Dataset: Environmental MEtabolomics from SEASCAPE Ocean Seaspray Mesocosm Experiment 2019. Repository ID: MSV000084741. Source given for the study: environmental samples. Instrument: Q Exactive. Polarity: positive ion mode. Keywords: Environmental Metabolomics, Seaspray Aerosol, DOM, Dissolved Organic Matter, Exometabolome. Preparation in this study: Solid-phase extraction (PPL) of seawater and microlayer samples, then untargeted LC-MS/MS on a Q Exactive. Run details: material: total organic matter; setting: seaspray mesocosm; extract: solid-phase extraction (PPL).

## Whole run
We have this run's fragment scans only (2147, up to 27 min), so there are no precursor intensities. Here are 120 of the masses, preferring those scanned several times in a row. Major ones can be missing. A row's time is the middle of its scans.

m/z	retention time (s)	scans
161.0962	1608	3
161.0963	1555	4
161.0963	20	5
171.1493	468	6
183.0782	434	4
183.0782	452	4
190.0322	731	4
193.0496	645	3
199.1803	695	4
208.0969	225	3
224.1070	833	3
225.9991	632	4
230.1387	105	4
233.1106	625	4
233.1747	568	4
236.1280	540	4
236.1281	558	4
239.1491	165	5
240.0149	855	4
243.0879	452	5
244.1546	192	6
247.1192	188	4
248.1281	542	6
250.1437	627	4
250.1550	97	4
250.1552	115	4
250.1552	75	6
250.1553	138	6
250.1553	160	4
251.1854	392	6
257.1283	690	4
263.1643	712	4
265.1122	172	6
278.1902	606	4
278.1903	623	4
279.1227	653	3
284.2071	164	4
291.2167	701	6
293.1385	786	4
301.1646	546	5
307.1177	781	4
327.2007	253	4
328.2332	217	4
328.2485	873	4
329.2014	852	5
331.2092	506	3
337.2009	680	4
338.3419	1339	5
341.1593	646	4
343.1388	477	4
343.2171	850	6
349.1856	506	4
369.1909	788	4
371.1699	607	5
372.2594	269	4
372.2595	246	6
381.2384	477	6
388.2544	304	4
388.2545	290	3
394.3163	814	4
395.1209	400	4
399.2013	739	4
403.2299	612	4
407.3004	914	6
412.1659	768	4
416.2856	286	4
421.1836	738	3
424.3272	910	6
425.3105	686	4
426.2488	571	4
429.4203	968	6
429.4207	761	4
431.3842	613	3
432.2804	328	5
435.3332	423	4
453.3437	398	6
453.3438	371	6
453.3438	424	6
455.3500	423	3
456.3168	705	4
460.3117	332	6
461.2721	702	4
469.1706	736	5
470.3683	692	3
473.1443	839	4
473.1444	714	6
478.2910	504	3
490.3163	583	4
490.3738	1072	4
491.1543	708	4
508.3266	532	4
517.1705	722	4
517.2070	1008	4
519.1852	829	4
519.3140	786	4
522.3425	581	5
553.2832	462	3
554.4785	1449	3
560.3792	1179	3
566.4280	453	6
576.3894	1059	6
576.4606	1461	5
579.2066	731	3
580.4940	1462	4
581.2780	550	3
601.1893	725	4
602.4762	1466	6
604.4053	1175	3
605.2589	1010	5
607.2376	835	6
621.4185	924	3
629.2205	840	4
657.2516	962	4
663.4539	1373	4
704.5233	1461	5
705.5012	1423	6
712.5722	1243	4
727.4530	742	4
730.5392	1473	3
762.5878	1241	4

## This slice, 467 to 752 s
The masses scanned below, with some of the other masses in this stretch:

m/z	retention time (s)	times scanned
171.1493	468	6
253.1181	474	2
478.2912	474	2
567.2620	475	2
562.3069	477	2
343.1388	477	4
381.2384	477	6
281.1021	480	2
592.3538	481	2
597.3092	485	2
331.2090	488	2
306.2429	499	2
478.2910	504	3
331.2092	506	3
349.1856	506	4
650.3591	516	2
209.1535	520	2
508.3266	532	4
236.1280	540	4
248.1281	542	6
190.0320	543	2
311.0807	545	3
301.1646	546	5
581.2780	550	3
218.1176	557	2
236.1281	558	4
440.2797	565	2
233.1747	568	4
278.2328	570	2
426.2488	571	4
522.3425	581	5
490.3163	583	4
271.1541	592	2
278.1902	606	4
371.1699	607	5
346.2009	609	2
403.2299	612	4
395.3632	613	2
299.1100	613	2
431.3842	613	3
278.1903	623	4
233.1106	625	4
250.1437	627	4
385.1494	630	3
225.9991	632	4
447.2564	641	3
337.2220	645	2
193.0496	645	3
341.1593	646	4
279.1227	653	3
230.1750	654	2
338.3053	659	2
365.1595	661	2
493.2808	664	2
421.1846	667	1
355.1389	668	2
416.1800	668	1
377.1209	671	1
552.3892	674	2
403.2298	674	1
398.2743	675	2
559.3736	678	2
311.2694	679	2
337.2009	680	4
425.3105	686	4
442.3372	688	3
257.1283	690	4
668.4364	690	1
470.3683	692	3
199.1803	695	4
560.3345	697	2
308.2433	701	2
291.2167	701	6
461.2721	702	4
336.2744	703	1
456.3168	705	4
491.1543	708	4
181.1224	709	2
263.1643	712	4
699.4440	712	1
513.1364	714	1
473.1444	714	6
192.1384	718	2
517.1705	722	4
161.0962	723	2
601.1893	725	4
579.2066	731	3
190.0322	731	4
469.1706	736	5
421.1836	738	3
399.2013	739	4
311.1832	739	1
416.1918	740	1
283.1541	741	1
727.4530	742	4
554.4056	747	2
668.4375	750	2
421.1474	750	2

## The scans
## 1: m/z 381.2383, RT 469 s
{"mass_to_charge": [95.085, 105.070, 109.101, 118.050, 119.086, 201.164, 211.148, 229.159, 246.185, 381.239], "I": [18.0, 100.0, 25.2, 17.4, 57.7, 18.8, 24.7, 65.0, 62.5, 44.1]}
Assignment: Ranked ion formulas (unconfirmed): C20H33N2O5+, score 0.77. The first would be C20H32N2O5 as [M+H]+. Under C20H33N2O5+: fragment formulas: 246.185 C16H24NO+, 229.159 C16H21O+, 201.164 C15H21+, 119.086 C9H11+, 118.050 C4H8NO3+, 109.101 C8H13+, 105.070 C8H9+, 95.085 C7H11+. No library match.

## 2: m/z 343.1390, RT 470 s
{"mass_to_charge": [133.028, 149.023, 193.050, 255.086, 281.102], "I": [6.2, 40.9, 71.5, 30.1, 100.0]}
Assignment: C16H23O8+; most likely C16H22O8 as [M+H]+. No structure assigned. Confidence 1.00.
Candidates for C16H22O8 [M+H]+, with the chance of each: bis[2-(2-hydroxyethoxy)ethyl] benzene-1,3-dicarboxylate, O=C(OCCOCCO)c1cccc(C(=O)OCCOCCO)c1, p=0.11; bis[2-(2-hydroxyethoxy)ethyl] benzene-1,4-dicarboxylate, O=C(OCCOCCO)c1ccc(C(=O)OCCOCCO)cc1, p=0.10; other, p=0.79
Peak assignments: 281.102: C14H17O6+; 255.086: C12H15O6+; 193.050: C10H9O4+; 149.023: C8H5O3+; 133.028: C8H5O2+

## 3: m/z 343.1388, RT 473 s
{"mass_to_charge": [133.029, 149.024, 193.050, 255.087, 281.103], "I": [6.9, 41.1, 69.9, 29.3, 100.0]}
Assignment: C16H23O8+; most likely C16H22O8 as [M+H]+. No structure assigned. Confidence 1.00.
Candidates for C16H22O8 [M+H]+, with the chance of each: bis[2-(2-hydroxyethoxy)ethyl] benzene-1,3-dicarboxylate, O=C(OCCOCCO)c1cccc(C(=O)OCCOCCO)c1, p=0.11; bis[2-(2-hydroxyethoxy)ethyl] benzene-1,4-dicarboxylate, O=C(OCCOCCO)c1ccc(C(=O)OCCOCCO)cc1, p=0.10; other, p=0.79
Peak assignments: 281.103: C14H17O6+; 255.087: C12H15O6+; 193.050: C10H9O4+; 149.024: C8H5O3+; 133.029: C8H5O2+

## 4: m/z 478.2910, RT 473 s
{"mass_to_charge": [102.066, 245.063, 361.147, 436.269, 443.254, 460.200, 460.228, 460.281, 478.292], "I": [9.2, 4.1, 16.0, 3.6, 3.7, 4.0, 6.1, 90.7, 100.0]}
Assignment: C25H40N3O6+; most likely C25H39N3O6 as [M+H]+. No structure assigned. Confidence 0.86.
Peak assignments: 478.292: C25H40N3O6+ (precursor); 460.281: C25H38N3O5+; 443.254: C25H35N2O5+; 102.066: C3H8N3O+

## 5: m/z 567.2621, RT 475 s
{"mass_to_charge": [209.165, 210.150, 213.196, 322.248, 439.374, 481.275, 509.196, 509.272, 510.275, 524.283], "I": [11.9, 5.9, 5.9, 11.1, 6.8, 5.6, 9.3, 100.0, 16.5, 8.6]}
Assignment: Ion formula C23H44NaO14+; adduct and structure open. Another ion of the same compound would help confirm this.

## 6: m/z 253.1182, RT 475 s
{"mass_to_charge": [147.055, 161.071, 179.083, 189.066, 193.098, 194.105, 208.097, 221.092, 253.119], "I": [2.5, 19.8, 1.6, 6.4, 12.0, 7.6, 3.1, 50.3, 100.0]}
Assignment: C12H17N2O4+; most likely C12H16N2O4 as [M+H]+. No structure assigned. Confidence 0.96.
Candidates for C12H16N2O4 [M+H]+, with the chance of each: methyl 3-[5-(3-methoxy-3-oxopropyl)pyrazin-2-yl]propanoate, COC(=O)CCc1cnc(CCC(=O)OC)cn1, p=0.11; other, p=0.89
Peak assignments: 253.119: C12H17N2O4+ (precursor); 221.092: C11H13N2O3+; 208.097: C11H14NO3+; 194.105: C10H14N2O2+•; 193.098: C10H13N2O2+; 189.066: C10H9N2O2+; 161.071: C9H9N2O+; 147.055: C8H7N2O+

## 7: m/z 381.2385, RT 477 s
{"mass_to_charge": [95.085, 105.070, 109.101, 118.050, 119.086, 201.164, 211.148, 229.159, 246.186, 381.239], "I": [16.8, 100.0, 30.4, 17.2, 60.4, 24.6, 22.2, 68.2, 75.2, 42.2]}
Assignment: Ranked ion formulas (unconfirmed): C20H33N2O5+, score 0.64. The first would be C20H32N2O5 as [M+H]+. Under C20H33N2O5+: fragments: 246.186 C16H24NO+, 229.159 C16H21O+, 201.164 C15H21+, 119.086 C9H11+, 118.050 C4H8NO3+, 109.101 C8H13+, 105.070 C8H9+, 95.085 C7H11+. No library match.

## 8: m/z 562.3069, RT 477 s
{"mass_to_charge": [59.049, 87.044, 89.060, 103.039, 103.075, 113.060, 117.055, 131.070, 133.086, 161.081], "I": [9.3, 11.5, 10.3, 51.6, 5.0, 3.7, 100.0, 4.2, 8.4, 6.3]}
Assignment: [M+NH4]+ of C23H44O14; best candidate, uncertain: COC(=O)COCCOCCOCCOCCOCCOCCOCCOCCOCCOCC(=O)O. Confidence 0.63.
Candidates for C23H44O14 [M+NH4]+, with the chance of each: COC(=O)COCCOCCOCCOCCOCCOCCOCCOCCOCCOCC(=O)O, p=0.63; other, p=0.37
Peak assignments: 161.081: C7H13O4+; 133.086: C6H13O3+; 131.070: C6H11O3+; 117.055: C5H9O3+; 103.075: C5H11O2+; 103.039: C4H7O3+; 89.060: C4H9O2+; 87.044: C4H7O2+; 59.049: C3H7O+

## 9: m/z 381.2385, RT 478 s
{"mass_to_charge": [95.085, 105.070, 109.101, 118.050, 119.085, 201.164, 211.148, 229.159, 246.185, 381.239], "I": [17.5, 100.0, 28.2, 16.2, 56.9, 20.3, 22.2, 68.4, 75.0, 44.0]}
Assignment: Ranked ion formulas (unconfirmed): C20H33N2O5+, score 0.90. Under C20H33N2O5+: fragment formulas: 246.185 C16H24NO+, 229.159 C16H21O+, 201.164 C15H21+, 119.085 C9H11+, 118.050 C4H8NO3+, 109.101 C8H13+, 105.070 C8H9+, 95.085 C7H11+. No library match.

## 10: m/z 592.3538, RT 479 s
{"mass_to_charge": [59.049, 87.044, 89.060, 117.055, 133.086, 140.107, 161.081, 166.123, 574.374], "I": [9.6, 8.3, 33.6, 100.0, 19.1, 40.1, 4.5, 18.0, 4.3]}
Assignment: Ion formula C25H54NO14+; adduct and structure open. Confidence 0.99.
Peak assignments: 166.123: C10H16NO+; 161.081: C7H13O4+; 133.086: C6H13O3+; 117.055: C5H9O3+; 89.060: C4H9O2+; 87.044: C4H7O2+; 59.049: C3H7O+

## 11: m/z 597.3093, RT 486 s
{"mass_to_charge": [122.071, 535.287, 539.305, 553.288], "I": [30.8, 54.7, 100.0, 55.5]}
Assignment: Ion formula C25H50NaO14+; adduct and structure open. Another ion of the same compound would help confirm this.

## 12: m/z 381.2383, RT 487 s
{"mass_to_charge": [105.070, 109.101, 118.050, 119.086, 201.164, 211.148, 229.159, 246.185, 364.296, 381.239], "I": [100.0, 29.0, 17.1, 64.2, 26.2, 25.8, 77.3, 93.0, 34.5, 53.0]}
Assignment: Ranked ion formulas (unconfirmed): C20H33N2O5+, score 0.50. The first would be C20H32N2O5 as [M+H]+. Under C20H33N2O5+: assigned ions: 246.185 C16H24NO+, 229.159 C16H21O+, 201.164 C15H21+, 119.086 C9H11+, 118.050 C4H8NO3+, 109.101 C8H13+, 105.070 C8H9+. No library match.

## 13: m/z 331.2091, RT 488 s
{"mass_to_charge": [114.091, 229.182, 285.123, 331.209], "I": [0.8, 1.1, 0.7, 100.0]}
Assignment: Ion formula C15H32NaO6+; adduct and structure open. Another ion of the same compound would help confirm this.

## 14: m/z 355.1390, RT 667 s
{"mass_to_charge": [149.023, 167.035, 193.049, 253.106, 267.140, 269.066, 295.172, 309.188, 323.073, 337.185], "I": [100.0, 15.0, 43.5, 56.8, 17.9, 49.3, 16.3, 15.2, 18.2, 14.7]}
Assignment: Ion formula probably C17H23O8+. Confidence 0.74.
Peak assignments: 269.066: C12H13O7+; 253.106: C13H17O5+; 193.049: C10H9O4+; 149.023: C8H5O3+

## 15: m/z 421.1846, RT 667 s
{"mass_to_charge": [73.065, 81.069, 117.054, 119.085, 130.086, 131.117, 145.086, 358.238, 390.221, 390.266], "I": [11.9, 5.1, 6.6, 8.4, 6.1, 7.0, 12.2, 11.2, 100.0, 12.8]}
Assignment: Ion formula probably C22H29O8+. This scan alone may not settle the call. Some main peaks are unassigned, so the spectrum may be mixed.

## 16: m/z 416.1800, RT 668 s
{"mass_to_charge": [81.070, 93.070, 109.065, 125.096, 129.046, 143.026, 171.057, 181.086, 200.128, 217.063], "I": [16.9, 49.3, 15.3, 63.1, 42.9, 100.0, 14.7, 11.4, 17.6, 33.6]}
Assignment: Fragments with one fitting formula: 125.096 C8H13O+, 109.065 C7H9O+, 93.070 C7H9+, 81.070 C6H9+. Formula: undetermined. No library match.

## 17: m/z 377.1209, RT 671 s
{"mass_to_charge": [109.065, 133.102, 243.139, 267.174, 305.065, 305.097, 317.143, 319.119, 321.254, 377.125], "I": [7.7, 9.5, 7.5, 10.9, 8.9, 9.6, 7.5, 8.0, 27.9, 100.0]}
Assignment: Fragments with one fitting formula: 133.102 C10H13+, 109.065 C7H9O+. Formula: undetermined. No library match.

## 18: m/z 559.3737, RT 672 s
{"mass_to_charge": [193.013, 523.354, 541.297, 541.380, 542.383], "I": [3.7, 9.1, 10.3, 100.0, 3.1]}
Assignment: Ion formula probably C32H51N2O6+. This scan alone may not settle the call.

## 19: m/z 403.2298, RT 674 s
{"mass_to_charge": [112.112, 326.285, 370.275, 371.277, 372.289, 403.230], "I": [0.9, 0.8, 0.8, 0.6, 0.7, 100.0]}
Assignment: Ion formula probably C24H35O3S+. This scan alone may not settle the call.

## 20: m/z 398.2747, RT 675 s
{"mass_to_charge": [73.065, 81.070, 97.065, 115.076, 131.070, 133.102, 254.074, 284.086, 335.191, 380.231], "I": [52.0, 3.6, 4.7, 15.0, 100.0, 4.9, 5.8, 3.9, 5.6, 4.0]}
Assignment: C18H40NO8+; most likely C18H36O8 as [M+NH4]+. No structure assigned. Confidence 0.74.
Peak assignments: 131.070: C6H11O3+; 115.076: C6H11O2+; 97.065: C6H9O+; 73.065: C4H9O+

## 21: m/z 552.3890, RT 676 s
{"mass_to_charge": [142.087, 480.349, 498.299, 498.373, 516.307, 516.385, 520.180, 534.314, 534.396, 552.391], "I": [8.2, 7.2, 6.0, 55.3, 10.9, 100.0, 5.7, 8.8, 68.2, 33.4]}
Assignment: Ion formula C31H54NO7+; adduct and structure open. This scan alone may not settle the call. Some main peaks are unassigned, so the spectrum may be mixed.

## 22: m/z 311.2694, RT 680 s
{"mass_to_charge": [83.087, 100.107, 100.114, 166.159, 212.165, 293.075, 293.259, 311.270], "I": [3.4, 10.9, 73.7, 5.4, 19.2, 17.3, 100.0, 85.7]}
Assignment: [M+H]+ of C18H34N2O2; best candidate, uncertain: 1,8-diazacycloicosane-9,20-dione, O=C1CCCCCCCCCCC(=O)NCCCCCCN1. Confidence 0.55.
Candidates for C18H34N2O2 [M+H]+, with the chance of each: 1,8-diazacycloicosane-9,20-dione, O=C1CCCCCCCCCCC(=O)NCCCCCCN1, p=0.55; other, p=0.45
Peak assignments: 311.270: C18H35N2O2+ (precursor); 293.259: C18H33N2O+; 212.165: C12H22NO2+; 166.159: C11H20N+

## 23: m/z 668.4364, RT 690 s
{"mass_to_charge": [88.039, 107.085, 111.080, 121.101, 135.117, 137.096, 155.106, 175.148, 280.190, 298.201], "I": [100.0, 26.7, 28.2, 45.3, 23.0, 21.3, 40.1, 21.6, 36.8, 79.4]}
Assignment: Ion formula probably C36H62NO10+. Confidence 0.85.
Peak assignments: 298.201: C16H28NO4+; 280.190: C16H26NO3+; 175.148: C13H19+; 155.106: C9H15O2+; 137.096: C9H13O+; 135.117: C10H15+; 121.101: C9H13+; 111.080: C7H11O+; 107.085: C8H11+; 88.039: C3H6NO2+

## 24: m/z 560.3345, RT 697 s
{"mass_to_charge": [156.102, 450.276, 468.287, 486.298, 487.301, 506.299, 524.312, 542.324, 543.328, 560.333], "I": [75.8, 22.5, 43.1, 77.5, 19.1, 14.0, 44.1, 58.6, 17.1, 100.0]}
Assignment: Precursor loses H2O to 542.324, 2 H2O to 524.312. Fragments with one fitting formula: 156.102 C8H14NO2+. Formula: undetermined. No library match.

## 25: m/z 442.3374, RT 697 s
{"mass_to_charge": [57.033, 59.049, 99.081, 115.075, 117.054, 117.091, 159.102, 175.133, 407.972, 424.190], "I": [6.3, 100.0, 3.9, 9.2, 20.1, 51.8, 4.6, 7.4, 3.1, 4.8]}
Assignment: Likely PPG (7), CC(O)COC(C)COC(C)COC(C)COC(C)COC(C)COC(C)CO (C21H44O8, [M+NH4]+). Confidence 0.82. Likely class: Organooxygen compounds.
Candidates for C21H44O8 [M+NH4]+, with the chance of each: PPG (7), CC(O)COC(C)COC(C)COC(C)COC(C)COC(C)COC(C)CO, p=0.82; CC(O)COCC(C)OCC(C)OCC(C)OCC(C)OCC(C)OCC(C)O, p=0.03; other, p=0.15
Peak assignments: 175.133: C9H19O3+; 159.102: C8H15O3+; 117.091: C6H13O2+; 117.054: C5H9O3+; 115.075: C6H11O2+; 59.049: C3H7O+; 57.033: C3H5O+

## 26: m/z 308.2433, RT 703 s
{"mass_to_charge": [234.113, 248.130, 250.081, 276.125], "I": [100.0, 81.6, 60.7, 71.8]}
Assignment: Ion formula probably C15H34NO5+. Another ion of the same compound would help confirm this.

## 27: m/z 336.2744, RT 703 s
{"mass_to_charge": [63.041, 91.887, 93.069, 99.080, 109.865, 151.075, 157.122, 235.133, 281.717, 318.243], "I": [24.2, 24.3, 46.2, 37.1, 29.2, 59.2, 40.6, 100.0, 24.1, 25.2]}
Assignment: Ion formula C17H38NO5+; adduct and structure open. This scan alone may not settle the call.

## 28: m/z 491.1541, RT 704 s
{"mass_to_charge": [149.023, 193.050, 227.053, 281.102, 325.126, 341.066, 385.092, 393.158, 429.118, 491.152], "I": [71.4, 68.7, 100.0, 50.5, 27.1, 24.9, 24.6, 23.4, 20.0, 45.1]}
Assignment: C22H28NaO11+; most likely C22H28O11 as [M+Na]+. No structure assigned. This scan alone may not settle the call. Confidence 0.84.
Peak assignments: 491.152: C22H28NaO11+ (precursor); 385.092: C20H17O8+; 325.126: C14H22NaO7+; 281.102: C14H17O6+; 227.053: C8H12NaO6+; 193.050: C10H9O4+; 149.023: C8H5O3+

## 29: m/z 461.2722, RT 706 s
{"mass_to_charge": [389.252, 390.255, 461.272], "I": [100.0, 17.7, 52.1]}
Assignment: C21H42NaO9+; most likely C21H42O9 as [M+Na]+. No structure assigned. Confidence 0.78.
Candidates for C21H42O9 [M+Na]+, with the chance of each: CC(O)COC(C)COC(C)COC(C)COC(C)COC(C)COCCC(=O)O, p=0.24; CC(O)COC(C)COC(C)COC(C)COC(C)COC(C)COC(C)C(=O)O (in silico), p=0.11; other, p=0.65
Peak assignments: 461.272: C21H42NaO9+ (precursor); 389.252: C18H38NaO7+

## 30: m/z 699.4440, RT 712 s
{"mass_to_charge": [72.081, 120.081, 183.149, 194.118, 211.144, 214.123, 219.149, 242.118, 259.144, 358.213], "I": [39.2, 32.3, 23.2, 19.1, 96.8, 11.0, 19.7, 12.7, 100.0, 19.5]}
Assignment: Fragments with one fitting formula: 120.081 C8H10N+, 72.081 C4H10N+. Ranked ion formulas (unconfirmed): C36H63N2O11+, score 0.19. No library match.

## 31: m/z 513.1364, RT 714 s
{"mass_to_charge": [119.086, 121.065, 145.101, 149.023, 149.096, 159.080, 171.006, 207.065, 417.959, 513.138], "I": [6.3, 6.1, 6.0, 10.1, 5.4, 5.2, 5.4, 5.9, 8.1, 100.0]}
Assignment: Ion formula probably C24H26NaO11+. This scan alone may not settle the call. Confidence 0.79.
Peak assignments: 513.138: C24H26NaO11+ (precursor); 207.065: C11H11O4+; 159.080: C11H11O+; 149.096: C10H13O+; 149.023: C8H5O3+; 145.101: C11H13+; 121.065: C8H9O+; 119.086: C9H11+

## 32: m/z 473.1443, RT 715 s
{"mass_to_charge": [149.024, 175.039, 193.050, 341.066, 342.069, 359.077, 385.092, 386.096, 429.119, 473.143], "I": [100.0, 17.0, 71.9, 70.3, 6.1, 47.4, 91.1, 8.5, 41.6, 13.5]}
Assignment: Tentatively O=C1OCCOCCOC(=O)c2cccc(c2)C(=O)OCCOCCOC(=O)c2cccc1c2 or a related isomer (C24H24O10, [M+H]+). Confidence 0.52.
Peak assignments: 473.143: C24H25O10+ (precursor); 429.119: C22H21O9+; 385.092: C20H17O8+; 359.077: C18H15O8+; 341.066: C18H13O7+; 193.050: C10H9O4+; 175.039: C10H7O3+; 149.024: C8H5O3+

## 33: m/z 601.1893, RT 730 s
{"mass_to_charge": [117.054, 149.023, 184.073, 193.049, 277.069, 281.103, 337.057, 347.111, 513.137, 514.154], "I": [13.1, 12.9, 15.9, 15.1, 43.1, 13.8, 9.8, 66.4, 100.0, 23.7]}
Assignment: C28H34NaO13+; most likely C28H34O13 as [M+Na]+. No structure assigned. Confidence 0.88.
Candidates for C28H34O13 [M+Na]+, with the chance of each: O=C(OCCOCCO)c1ccccc1C(=O)OCCOCCOC(=O)c1ccccc1C(=O)OCCOCCO, p=0.28; O=C(OCCOCCO)c1ccc(C(=O)OCCOCCOC(=O)c2ccc(C(=O)OCCOCCO)cc2)cc1 (in silico), p=0.13; other, p=0.59
Peak assignments: 347.111: C16H20NaO7+; 277.069: C12H14NaO6+; 193.049: C10H9O4+; 149.023: C8H5O3+; 117.054: C5H9O3+

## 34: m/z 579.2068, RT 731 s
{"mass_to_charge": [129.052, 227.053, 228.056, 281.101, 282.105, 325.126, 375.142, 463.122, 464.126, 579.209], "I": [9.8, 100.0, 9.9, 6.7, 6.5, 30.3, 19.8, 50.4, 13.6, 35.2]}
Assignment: C26H36NaO13+; most likely C26H36O13 as [M+Na]+. No structure assigned. This scan alone may not settle the call. Confidence 0.81.
Peak assignments: 579.209: C26H36NaO13+ (precursor); 463.122: C20H24NaO11+; 375.142: C18H24NaO7+; 325.126: C14H22NaO7+; 281.101: C14H17O6+; 227.053: C8H12NaO6+; 129.052: C4H10NaO3+

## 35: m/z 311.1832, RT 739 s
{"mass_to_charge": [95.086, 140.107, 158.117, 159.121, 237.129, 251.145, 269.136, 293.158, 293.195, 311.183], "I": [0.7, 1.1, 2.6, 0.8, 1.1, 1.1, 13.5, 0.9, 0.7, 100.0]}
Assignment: Precursor loses C3H6 to 269.136. Fragments with one fitting formula: 158.117 C8H16NO2+, 140.107 C8H14NO+. Formula: undetermined. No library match.

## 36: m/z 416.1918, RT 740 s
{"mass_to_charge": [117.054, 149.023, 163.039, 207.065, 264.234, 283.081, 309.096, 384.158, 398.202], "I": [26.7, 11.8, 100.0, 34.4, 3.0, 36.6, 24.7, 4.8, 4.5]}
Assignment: C19H30NO9+; most likely C19H26O9 as [M+NH4]+. No structure assigned. Confidence 0.86.
Peak assignments: 283.081: C13H15O7+; 207.065: C11H11O4+; 163.039: C9H7O3+; 149.023: C8H5O3+; 117.054: C5H9O3+

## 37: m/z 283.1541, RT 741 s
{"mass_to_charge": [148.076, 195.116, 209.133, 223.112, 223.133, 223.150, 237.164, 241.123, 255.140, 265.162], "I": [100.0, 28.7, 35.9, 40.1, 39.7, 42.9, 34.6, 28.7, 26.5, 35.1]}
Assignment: C15H23O5+; most likely C15H22O5 as [M+H]+. No structure assigned.

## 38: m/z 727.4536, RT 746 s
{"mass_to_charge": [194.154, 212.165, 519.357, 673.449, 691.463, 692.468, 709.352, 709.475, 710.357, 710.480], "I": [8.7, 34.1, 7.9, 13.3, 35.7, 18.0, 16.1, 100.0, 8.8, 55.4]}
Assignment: Ion formula probably C41H63N2O9+. This scan alone may not settle the call.

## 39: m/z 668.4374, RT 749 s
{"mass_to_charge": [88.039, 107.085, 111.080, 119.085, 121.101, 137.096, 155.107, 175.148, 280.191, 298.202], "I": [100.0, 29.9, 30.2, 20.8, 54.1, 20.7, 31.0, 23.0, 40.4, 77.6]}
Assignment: Ion formula probably C36H62NO10+. Confidence 0.85.
Peak assignments: 298.202: C16H28NO4+; 280.191: C16H26NO3+; 175.148: C13H19+; 155.107: C9H15O2+; 137.096: C9H13O+; 121.101: C9H13+; 119.085: C9H11+; 111.080: C7H11O+; 107.085: C8H11+; 88.039: C3H6NO2+

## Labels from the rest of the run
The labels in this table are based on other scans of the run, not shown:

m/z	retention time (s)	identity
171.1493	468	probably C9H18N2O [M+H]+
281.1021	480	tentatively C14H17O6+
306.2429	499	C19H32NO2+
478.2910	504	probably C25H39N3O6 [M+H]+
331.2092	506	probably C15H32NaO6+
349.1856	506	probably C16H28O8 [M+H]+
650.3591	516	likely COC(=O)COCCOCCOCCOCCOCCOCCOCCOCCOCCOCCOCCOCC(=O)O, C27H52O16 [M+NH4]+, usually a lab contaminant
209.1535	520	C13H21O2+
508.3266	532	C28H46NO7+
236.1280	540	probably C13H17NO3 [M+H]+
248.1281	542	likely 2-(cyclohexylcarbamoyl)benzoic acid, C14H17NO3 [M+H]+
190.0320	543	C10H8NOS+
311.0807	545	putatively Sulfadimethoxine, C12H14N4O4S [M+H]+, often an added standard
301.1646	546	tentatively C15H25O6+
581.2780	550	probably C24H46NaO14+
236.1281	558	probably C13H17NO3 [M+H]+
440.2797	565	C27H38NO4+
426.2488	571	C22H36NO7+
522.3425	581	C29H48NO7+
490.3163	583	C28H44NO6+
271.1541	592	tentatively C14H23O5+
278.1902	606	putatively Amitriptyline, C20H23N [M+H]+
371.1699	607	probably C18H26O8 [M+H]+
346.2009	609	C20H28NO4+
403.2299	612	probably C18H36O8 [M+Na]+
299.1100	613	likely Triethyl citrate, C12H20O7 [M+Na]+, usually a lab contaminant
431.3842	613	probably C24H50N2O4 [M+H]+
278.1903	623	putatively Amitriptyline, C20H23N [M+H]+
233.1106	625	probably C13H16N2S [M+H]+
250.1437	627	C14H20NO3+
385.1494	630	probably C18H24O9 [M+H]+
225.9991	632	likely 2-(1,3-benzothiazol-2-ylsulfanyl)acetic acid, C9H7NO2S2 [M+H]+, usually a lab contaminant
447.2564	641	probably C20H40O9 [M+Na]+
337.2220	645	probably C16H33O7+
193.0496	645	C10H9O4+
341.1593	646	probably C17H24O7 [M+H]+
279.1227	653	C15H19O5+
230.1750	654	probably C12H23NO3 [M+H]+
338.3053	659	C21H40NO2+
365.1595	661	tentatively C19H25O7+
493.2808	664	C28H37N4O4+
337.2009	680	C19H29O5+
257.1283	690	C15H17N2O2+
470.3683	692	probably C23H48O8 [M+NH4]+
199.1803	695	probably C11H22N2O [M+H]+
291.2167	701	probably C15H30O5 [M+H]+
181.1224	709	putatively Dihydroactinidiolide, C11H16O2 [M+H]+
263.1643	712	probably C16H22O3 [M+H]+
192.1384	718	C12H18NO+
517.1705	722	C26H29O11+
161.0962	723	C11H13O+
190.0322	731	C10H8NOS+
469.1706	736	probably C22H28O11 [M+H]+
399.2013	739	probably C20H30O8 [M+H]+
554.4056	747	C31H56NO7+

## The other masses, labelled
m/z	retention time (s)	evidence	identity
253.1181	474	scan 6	probably C12H16N2O4 [M+H]+
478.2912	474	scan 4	probably C25H39N3O6 [M+H]+
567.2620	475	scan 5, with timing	probably [M+Na]+ of the molecule that gives 562.3069 (tentatively COC(=O)COCCOCCOCCOCCOCCOCCOCCOCCOCCOCC(=O)O), usually a lab contaminant
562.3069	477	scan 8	tentatively COC(=O)COCCOCCOCCOCCOCCOCCOCCOCCOCCOCC(=O)O, C23H44O14 [M+NH4]+, usually a lab contaminant
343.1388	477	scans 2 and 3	probably C16H22O8 [M+H]+
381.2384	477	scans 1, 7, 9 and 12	unknown
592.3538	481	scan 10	C25H54NO14+, in a PEG-type series, so probably a contaminant
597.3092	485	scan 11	probably C25H50NaO14+, in a PEG-type series, so probably a contaminant
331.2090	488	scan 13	probably C15H32NaO6+
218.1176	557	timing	probably [M+H-H2O]+ of the molecule that gives 236.1281 (C13H17NO3)
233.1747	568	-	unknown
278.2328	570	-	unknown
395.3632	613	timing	probably [M+H-2H2O]+ of the molecule that gives 431.3842 (C24H50N2O4)
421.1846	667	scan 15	tentatively C22H29O8+ (the spectrum may be mixed)
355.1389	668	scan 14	tentatively C17H23O8+
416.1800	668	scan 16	unknown
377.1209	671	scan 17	unknown
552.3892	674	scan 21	probably C31H54NO7+ (the spectrum may be mixed)
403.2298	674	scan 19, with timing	tentatively C24H35O3S+, though it may just be [M+Na]+ of the molecule that gives 398.2743 (C18H36O8)
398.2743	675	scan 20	probably C18H36O8 [M+NH4]+
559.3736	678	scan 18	tentatively C32H51N2O6+
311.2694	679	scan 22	tentatively 1,8-diazacycloicosane-9,20-dione, C18H34N2O2 [M+H]+, usually a lab contaminant
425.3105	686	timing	probably [M+H]+ of the molecule that gives 442.3372 (likely PPG (7)), usually a lab contaminant
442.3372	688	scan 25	likely PPG (7), C21H44O8 [M+NH4]+, usually a lab contaminant
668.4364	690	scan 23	tentatively C36H62NO10+
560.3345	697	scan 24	unknown
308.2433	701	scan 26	tentatively C15H34NO5+
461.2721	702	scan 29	probably C21H42O9 [M+Na]+
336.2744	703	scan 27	probably C17H38NO5+
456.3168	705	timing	probably [M+NH4]+ of the molecule that gives 461.2721 (C21H42O9)
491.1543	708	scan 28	probably C22H28O11 [M+Na]+
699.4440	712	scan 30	unknown
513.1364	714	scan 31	tentatively C24H26NaO11+
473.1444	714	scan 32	tentatively O=C1OCCOCCOC(=O)c2cccc(c2)C(=O)OCCOCCOC(=O)c2cccc1c2 or an isomer, C24H24O10 [M+H]+, usually a lab contaminant
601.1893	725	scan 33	probably C28H34O13 [M+Na]+
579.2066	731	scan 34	probably C26H36O13 [M+Na]+
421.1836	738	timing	probably [M+Na]+ of the molecule that gives 399.2013 (C20H30O8)
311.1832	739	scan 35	unknown
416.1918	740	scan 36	probably C19H26O9 [M+NH4]+
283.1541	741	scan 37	probably C15H22O5 [M+H]+
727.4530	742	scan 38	tentatively C41H63N2O9+
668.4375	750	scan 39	tentatively C36H62NO10+
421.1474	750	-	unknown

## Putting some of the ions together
- At 477 s, 2 masses probably come from one molecule, tentatively COC(=O)COCCOCCOCCOCCOCCOCCOCCOCCOCCOCC(=O)O (C23H44O14), usually a lab contaminant: 562.3069 [M+NH4]+ and 567.2620 [M+Na]+.
- At 558 s, 2 masses probably come from one molecule, C13H17NO3: 236.1281 [M+H]+ and 218.1176 [M+H-H2O]+.
- At 613 s, 2 masses probably come from one molecule, C24H50N2O4: 431.3842 [M+H]+ and 395.3632 [M+H-2H2O]+.
- At 688 s, 2 masses probably come from one molecule, likely PPG (7) (C21H44O8), usually a lab contaminant: 442.3372 [M+NH4]+ and 425.3105 [M+H]+.
- At 702 s, 2 masses probably come from one molecule, C21H42O9: 461.2721 [M+Na]+ and 456.3168 [M+NH4]+.
- At 739 s, 2 masses probably come from one molecule, C20H30O8: 399.2013 [M+H]+ and 421.1836 [M+Na]+.